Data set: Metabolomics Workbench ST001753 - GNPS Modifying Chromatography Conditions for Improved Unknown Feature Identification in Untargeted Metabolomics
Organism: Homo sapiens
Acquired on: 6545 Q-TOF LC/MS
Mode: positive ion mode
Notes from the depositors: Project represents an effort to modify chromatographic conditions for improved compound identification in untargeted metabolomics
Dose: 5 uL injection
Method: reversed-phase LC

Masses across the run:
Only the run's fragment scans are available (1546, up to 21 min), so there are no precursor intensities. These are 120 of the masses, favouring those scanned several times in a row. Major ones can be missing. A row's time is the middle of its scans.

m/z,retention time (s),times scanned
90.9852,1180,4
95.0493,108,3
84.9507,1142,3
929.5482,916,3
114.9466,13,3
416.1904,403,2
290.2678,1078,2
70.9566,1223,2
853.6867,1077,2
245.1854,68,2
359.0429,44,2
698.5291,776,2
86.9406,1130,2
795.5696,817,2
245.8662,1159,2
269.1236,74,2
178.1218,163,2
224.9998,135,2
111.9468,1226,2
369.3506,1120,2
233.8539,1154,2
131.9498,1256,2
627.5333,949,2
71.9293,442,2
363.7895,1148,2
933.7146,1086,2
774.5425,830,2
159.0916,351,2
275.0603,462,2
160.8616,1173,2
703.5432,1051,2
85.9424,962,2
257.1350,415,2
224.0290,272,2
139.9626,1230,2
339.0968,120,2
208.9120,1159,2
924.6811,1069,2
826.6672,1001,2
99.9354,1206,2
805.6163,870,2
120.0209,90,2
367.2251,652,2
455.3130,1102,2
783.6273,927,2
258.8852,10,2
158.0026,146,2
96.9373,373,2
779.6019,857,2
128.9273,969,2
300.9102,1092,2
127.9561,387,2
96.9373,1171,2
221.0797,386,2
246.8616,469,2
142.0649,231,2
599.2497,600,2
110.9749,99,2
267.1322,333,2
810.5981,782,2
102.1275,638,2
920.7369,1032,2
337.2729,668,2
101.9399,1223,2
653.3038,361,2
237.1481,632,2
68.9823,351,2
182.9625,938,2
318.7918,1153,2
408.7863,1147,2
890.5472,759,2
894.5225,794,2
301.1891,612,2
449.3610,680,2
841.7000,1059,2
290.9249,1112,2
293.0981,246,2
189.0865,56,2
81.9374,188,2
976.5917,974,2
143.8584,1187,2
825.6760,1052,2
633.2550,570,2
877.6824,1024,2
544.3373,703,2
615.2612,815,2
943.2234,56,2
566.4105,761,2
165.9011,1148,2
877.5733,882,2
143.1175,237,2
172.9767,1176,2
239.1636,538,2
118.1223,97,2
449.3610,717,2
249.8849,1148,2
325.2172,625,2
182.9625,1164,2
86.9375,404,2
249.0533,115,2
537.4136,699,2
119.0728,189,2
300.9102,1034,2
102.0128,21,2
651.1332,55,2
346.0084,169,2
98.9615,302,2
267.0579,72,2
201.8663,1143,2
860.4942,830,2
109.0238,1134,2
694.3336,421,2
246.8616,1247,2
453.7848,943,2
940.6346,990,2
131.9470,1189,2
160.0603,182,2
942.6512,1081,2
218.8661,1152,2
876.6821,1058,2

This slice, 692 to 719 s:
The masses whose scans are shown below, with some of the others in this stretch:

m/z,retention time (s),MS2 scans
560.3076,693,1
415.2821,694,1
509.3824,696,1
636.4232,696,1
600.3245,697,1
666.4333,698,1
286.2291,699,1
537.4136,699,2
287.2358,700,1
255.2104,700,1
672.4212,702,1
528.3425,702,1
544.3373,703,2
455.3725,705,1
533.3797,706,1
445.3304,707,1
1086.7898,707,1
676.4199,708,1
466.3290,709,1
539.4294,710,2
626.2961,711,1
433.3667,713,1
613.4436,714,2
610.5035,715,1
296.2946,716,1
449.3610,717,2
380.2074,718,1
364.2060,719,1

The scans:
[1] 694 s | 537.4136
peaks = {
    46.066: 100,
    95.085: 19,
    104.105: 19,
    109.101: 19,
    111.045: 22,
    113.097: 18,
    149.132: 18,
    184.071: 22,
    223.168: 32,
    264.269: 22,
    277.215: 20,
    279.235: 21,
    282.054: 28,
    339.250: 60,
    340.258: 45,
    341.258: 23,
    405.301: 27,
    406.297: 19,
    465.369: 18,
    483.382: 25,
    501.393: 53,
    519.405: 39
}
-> By mass alone: 149.132 C11H17+, 113.097 C7H13O+, 109.101 C8H13+, 104.105 C5H14NO+, 95.085 C7H11+, 46.066 C2H8N+. Formula: undetermined. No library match.

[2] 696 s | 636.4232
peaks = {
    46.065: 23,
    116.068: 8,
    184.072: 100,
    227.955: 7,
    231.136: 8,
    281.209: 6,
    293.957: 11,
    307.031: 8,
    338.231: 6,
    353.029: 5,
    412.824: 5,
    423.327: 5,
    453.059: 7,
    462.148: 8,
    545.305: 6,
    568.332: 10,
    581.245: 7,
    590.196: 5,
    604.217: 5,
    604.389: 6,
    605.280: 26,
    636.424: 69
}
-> Ion formula probably C32H63NO9P+. Confidence 0.67.
Peak assignments: 46.065 = C2H8N+; 184.072 = C5H15NO4P+; 231.136 = C15H19O2+; 281.209 = C17H29O3+; 338.231 = C19H32NO4+; 604.389 = C31H59NO8P+ loss of CH4O; 636.424 = precursor

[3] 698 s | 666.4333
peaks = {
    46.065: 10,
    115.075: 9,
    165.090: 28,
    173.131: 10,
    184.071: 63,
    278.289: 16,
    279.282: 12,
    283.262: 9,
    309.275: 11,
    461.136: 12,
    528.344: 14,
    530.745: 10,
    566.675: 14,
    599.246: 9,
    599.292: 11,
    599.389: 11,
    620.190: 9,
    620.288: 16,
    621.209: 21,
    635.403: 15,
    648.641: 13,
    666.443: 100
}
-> By mass alone: 173.131 C13H17+, 46.065 C2H8N+. Formula: undetermined. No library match.

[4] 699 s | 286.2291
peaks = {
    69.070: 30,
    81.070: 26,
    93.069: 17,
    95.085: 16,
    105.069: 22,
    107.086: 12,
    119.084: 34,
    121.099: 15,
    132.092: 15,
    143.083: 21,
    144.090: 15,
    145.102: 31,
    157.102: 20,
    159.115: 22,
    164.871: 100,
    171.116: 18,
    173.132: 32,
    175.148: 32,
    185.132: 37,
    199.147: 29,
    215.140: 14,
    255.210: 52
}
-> By mass alone: 173.132 C13H17+, 171.116 C13H15+, 145.102 C11H13+, 107.086 C8H11+, 95.085 C7H11+, 93.069 C7H9+, 81.070 C6H9+, 69.070 C5H9+. Formula: undetermined. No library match.

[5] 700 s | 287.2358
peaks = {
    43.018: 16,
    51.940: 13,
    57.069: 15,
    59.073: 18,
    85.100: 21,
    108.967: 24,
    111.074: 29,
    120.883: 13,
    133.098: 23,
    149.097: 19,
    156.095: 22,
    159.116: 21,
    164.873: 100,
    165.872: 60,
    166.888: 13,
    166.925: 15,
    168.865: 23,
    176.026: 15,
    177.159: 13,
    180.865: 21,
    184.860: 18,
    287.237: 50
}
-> By mass alone: 159.116 C12H15+, 85.100 C6H13+, 57.069 C4H9+, 43.018 C2H3O+. Formula: undetermined. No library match.

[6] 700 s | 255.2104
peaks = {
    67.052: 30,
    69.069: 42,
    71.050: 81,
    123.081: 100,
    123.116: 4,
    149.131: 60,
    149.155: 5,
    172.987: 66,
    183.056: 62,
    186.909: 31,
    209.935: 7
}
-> By mass alone: 69.069 C5H9+. Formula: undetermined. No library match.

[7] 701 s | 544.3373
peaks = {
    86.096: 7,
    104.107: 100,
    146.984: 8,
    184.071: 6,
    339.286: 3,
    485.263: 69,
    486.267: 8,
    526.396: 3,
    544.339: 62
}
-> Lipid LPC 18:1 (C26H52NO7P, [M+Na]+), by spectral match.
Peak assignments: 86.096 = C5H12N+; 104.107 = C5H14NO+; 146.984 = C4H4O4P+; 485.263 = C23H43NaO7P+ loss of C3H9N; 544.339 = precursor

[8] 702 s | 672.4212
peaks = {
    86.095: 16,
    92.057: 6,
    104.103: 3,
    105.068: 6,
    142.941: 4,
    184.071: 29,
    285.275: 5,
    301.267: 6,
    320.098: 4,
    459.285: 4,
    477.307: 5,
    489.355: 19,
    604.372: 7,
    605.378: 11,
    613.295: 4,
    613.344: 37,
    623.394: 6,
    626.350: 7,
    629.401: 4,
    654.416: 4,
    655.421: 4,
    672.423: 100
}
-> Probably PC 25:1;O, C33H64NO9P, as [M+Na]+. Confidence 0.75.
Peak assignments: 86.095 = C5H12N+; 105.068 = C8H9+; 477.307 = C26H47NaO4P+; 613.344 = C30H55NaO9P+ loss of C3H9N; 672.423 = precursor

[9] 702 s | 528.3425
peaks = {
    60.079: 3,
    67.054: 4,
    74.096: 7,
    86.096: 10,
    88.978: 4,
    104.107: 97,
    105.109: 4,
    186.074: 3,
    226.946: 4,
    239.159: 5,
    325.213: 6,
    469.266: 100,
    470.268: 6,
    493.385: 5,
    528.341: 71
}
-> Probably LPC O-18:2, C26H52NO6P, as [M+Na]+. Confidence 0.79.
Peak assignments: 67.054 = C5H7+; 74.096 = C4H12N+; 86.096 = C5H12N+; 104.107 = C5H14NO+; 239.159 = C12H24NaO3+; 325.213 = C15H34O5P+; 469.266 = C23H43NaO6P+ loss of C3H9N; 528.341 = precursor

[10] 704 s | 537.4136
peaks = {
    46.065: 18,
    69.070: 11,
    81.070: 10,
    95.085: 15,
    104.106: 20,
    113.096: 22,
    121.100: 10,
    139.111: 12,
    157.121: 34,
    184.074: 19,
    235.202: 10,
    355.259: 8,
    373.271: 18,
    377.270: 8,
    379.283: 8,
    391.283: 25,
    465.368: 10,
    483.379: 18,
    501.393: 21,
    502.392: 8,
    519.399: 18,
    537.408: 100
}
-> Neutral losses: H2O to 519.399, 3 H2O to 483.379. By mass alone: 113.096 C7H13O+, 104.106 C5H14NO+, 95.085 C7H11+, 81.070 C6H9+, 69.070 C5H9+, 46.065 C2H8N+. Formula: undetermined. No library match.

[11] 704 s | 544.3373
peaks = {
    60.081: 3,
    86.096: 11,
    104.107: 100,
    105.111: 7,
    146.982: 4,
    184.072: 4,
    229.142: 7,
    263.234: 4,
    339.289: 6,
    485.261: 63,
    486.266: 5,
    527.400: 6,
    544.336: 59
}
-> [M+Na]+ of C26H52NO7P. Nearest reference: LPC 18:1; the fit is partial.
Peak assignments: 86.096 = C5H12N+; 104.107 = C5H14NO+; 146.982 = C4H4O4P+; 339.289 = C21H39O3+; 485.261 = C23H43NaO7P+ loss of C3H9N; 544.336 = precursor

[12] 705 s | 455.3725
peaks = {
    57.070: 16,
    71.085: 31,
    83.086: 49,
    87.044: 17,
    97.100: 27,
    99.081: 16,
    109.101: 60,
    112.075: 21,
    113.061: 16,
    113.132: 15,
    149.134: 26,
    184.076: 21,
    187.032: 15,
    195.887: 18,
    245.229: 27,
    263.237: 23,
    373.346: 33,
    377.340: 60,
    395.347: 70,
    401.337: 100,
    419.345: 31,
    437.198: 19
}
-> Neutral losses: 3 H2O to 401.337, C2H4O2 to 395.347. By mass alone: 113.132 C8H17+, 109.101 C8H13+, 99.081 C6H11O+, 97.100 C7H13+, 87.044 C4H7O2+, 83.086 C6H11+, 71.085 C5H11+, 57.070 C4H9+. Formula: undetermined. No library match.

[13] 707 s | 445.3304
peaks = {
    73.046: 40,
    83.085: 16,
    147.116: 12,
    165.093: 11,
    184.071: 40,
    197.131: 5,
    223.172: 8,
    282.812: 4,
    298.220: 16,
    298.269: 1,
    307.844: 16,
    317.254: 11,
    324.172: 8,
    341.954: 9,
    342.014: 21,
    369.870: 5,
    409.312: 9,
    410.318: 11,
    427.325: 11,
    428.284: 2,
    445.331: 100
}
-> By mass alone: 147.116 C11H15+, 83.085 C6H11+. Formula: undetermined. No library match.

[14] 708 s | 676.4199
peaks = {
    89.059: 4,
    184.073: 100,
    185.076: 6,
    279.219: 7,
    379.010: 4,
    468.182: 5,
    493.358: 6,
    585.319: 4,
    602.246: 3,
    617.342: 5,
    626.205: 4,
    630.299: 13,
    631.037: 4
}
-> Ion formula probably C34H63NO10P+. Confidence 0.58.
Peak assignments: 184.073 = C5H15NO4P+; 617.342 = C31H54O10P+ loss of C3H9N

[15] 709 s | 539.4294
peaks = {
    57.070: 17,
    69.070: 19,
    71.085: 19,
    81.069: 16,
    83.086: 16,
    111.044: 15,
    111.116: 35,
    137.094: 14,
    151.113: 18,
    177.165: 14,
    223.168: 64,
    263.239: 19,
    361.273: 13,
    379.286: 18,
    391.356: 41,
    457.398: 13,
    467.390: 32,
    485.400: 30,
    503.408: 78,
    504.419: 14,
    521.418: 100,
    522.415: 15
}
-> Neutral losses: H2O to 521.418. By mass alone: 111.116 C8H15+, 111.044 C6H7O2+, 83.086 C6H11+, 81.069 C6H9+, 71.085 C5H11+, 69.070 C5H9+, 57.070 C4H9+. Formula: undetermined. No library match.

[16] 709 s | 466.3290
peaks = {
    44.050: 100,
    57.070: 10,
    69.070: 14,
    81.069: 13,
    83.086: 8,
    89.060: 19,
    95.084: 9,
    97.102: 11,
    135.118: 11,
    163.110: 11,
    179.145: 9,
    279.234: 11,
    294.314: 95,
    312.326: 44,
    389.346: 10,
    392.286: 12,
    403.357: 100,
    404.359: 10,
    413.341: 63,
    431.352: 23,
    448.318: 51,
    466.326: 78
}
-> Ion formula probably C23H49NO6P+. Confidence 0.63.
Peak assignments: 44.050 = C2H6N+; 57.070 = C4H9+; 69.070 = C5H9+; 81.069 = C6H9+; 83.086 = C6H11+; 95.084 = C7H11+; 97.102 = C7H13+; 163.110 = C11H15O+; 294.314 = C20H40N+; 312.326 = C20H42NO+; 448.318 = C23H47NO5P+ loss of H2O; 466.326 = precursor

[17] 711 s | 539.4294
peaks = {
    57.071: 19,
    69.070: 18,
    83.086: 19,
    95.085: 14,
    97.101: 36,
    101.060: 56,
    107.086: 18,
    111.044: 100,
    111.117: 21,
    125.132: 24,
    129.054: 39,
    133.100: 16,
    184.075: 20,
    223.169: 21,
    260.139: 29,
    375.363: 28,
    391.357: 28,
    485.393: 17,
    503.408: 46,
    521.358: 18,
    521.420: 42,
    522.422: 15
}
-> C32H59O6+ fits the precursor's mass; [M+H]+ of C32H58O6. Structure not assigned.
Peak assignments: 57.071 = C4H9+; 69.070 = C5H9+; 83.086 = C6H11+; 95.085 = C7H11+; 97.101 = C7H13+; 101.060 = C5H9O2+; 111.044 = C6H7O2+; 111.117 = C8H15+; 125.132 = C9H17+; 129.054 = C6H9O3+; 133.100 = C10H13+; 223.169 = C14H23O2+; 260.139 = C16H20O3+•; 375.363 = C26H47O+; 391.357 = C26H47O2+; 485.393 = C32H53O3+ loss of 3 H2O; 503.408 = C32H55O4+ loss of 2 H2O; 521.420 = C32H57O5+ loss of H2O

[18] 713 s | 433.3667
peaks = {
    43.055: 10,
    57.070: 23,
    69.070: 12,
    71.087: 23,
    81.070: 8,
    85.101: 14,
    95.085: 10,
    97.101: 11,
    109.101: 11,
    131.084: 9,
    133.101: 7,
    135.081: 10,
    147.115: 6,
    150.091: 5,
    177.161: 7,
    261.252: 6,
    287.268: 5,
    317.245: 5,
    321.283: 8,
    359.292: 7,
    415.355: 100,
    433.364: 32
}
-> Level 4: C28H49O3+.
Peak assignments: 43.055 = C3H7+; 57.070 = C4H9+; 69.070 = C5H9+; 81.070 = C6H9+; 85.101 = C6H13+; 95.085 = C7H11+; 97.101 = C7H13+; 109.101 = C8H13+; 131.084 = C10H11+; 133.101 = C10H13+; 135.081 = C9H11O+; 147.115 = C11H15+; 317.245 = C21H33O2+; 359.292 = C24H39O2+ loss of C4H10O; 415.355 = C28H47O2+ loss of H2O; 433.364 = precursor

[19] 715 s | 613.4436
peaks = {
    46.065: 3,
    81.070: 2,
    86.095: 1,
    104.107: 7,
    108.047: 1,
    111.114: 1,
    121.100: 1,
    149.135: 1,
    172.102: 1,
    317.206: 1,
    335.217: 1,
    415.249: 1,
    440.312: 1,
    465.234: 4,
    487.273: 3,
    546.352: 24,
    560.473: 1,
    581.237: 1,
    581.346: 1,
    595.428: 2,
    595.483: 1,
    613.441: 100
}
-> By mass alone: 104.107 C5H14NO+, 86.095 C5H12N+, 81.070 C6H9+, 46.065 C2H8N+. Formula: undetermined. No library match.

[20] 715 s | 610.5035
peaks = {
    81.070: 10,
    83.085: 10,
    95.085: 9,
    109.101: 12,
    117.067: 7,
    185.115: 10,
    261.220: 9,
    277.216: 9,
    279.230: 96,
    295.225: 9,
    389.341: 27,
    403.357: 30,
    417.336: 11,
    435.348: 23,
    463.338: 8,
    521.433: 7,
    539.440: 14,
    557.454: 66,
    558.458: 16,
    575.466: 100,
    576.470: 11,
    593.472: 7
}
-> Likely formula C36H64O6 ([M+NH4]+, ion C36H68NO6+). Confidence 0.94.
Peak assignments: 81.070 = C6H9+; 83.085 = C6H11+; 95.085 = C7H11+; 109.101 = C8H13+; 185.115 = C10H17O3+; 261.220 = C18H29O+; 277.216 = C18H29O2+; 279.230 = C18H31O2+; 295.225 = C18H31O3+; 389.341 = C26H45O2+; 403.357 = C27H47O2+; 521.433 = C36H57O2+; 539.440 = C36H59O3+; 557.454 = C36H61O4+ loss of 2 H2O + NH3; 575.466 = C36H63O5+ loss of H2O + NH3; 593.472 = C36H65O6+ loss of NH3

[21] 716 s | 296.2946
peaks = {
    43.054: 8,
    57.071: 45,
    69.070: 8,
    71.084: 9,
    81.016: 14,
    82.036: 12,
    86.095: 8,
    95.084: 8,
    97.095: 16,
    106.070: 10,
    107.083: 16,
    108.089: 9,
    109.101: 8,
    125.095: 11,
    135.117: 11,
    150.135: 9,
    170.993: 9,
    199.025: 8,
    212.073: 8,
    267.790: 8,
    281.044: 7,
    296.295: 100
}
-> Ion formula probably C19H38NO+.

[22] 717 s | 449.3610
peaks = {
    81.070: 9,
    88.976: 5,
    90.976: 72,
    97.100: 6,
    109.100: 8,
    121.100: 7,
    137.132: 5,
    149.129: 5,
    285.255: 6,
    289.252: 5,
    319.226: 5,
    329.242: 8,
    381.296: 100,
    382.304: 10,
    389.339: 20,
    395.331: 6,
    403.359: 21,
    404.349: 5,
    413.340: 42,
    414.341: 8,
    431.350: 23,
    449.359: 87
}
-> Ion formula probably C28H49O4+. Confidence 0.83.
Peak assignments: 81.070 = C6H9+; 97.100 = C7H13+; 109.100 = C8H13+; 121.100 = C9H13+; 137.132 = C10H17+; 285.255 = C21H33+; 289.252 = C20H33O+; 319.226 = C20H31O3+; 381.296 = C23H41O4+ loss of C5H8; 389.339 = C26H45O2+ loss of C2H4O2; 395.331 = C28H43O+ loss of 3 H2O; 413.340 = C28H45O2+ loss of 2 H2O; 431.350 = C28H47O3+ loss of H2O; 449.359 = precursor

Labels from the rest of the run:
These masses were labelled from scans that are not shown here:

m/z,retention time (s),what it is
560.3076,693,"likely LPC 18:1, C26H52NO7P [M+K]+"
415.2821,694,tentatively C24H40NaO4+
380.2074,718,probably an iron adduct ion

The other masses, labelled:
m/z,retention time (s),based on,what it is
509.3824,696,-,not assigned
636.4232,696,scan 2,tentatively C32H63NO9P+
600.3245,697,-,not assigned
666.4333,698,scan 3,not assigned
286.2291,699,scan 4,not assigned
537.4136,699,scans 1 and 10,not assigned
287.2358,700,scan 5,not assigned
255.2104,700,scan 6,not assigned
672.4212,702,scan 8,"likely PC 25:1;O, C33H64NO9P [M+Na]+"
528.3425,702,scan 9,"likely LPC O-18:2, C26H52NO6P [M+Na]+"
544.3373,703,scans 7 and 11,"putatively LPC 18:1, C26H52NO7P [M+Na]+"
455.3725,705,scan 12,not assigned
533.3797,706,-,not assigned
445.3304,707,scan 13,not assigned
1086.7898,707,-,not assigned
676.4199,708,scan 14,tentatively C34H63NO10P+
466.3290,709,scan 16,tentatively C23H49NO6P+
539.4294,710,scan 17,probably C32H58O6 [M+H]+
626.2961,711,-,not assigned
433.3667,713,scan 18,C28H49O3+
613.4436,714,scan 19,not assigned
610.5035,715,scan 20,probably C36H64O6 [M+NH4]+
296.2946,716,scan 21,tentatively C19H38NO+
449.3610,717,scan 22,tentatively C28H49O4+
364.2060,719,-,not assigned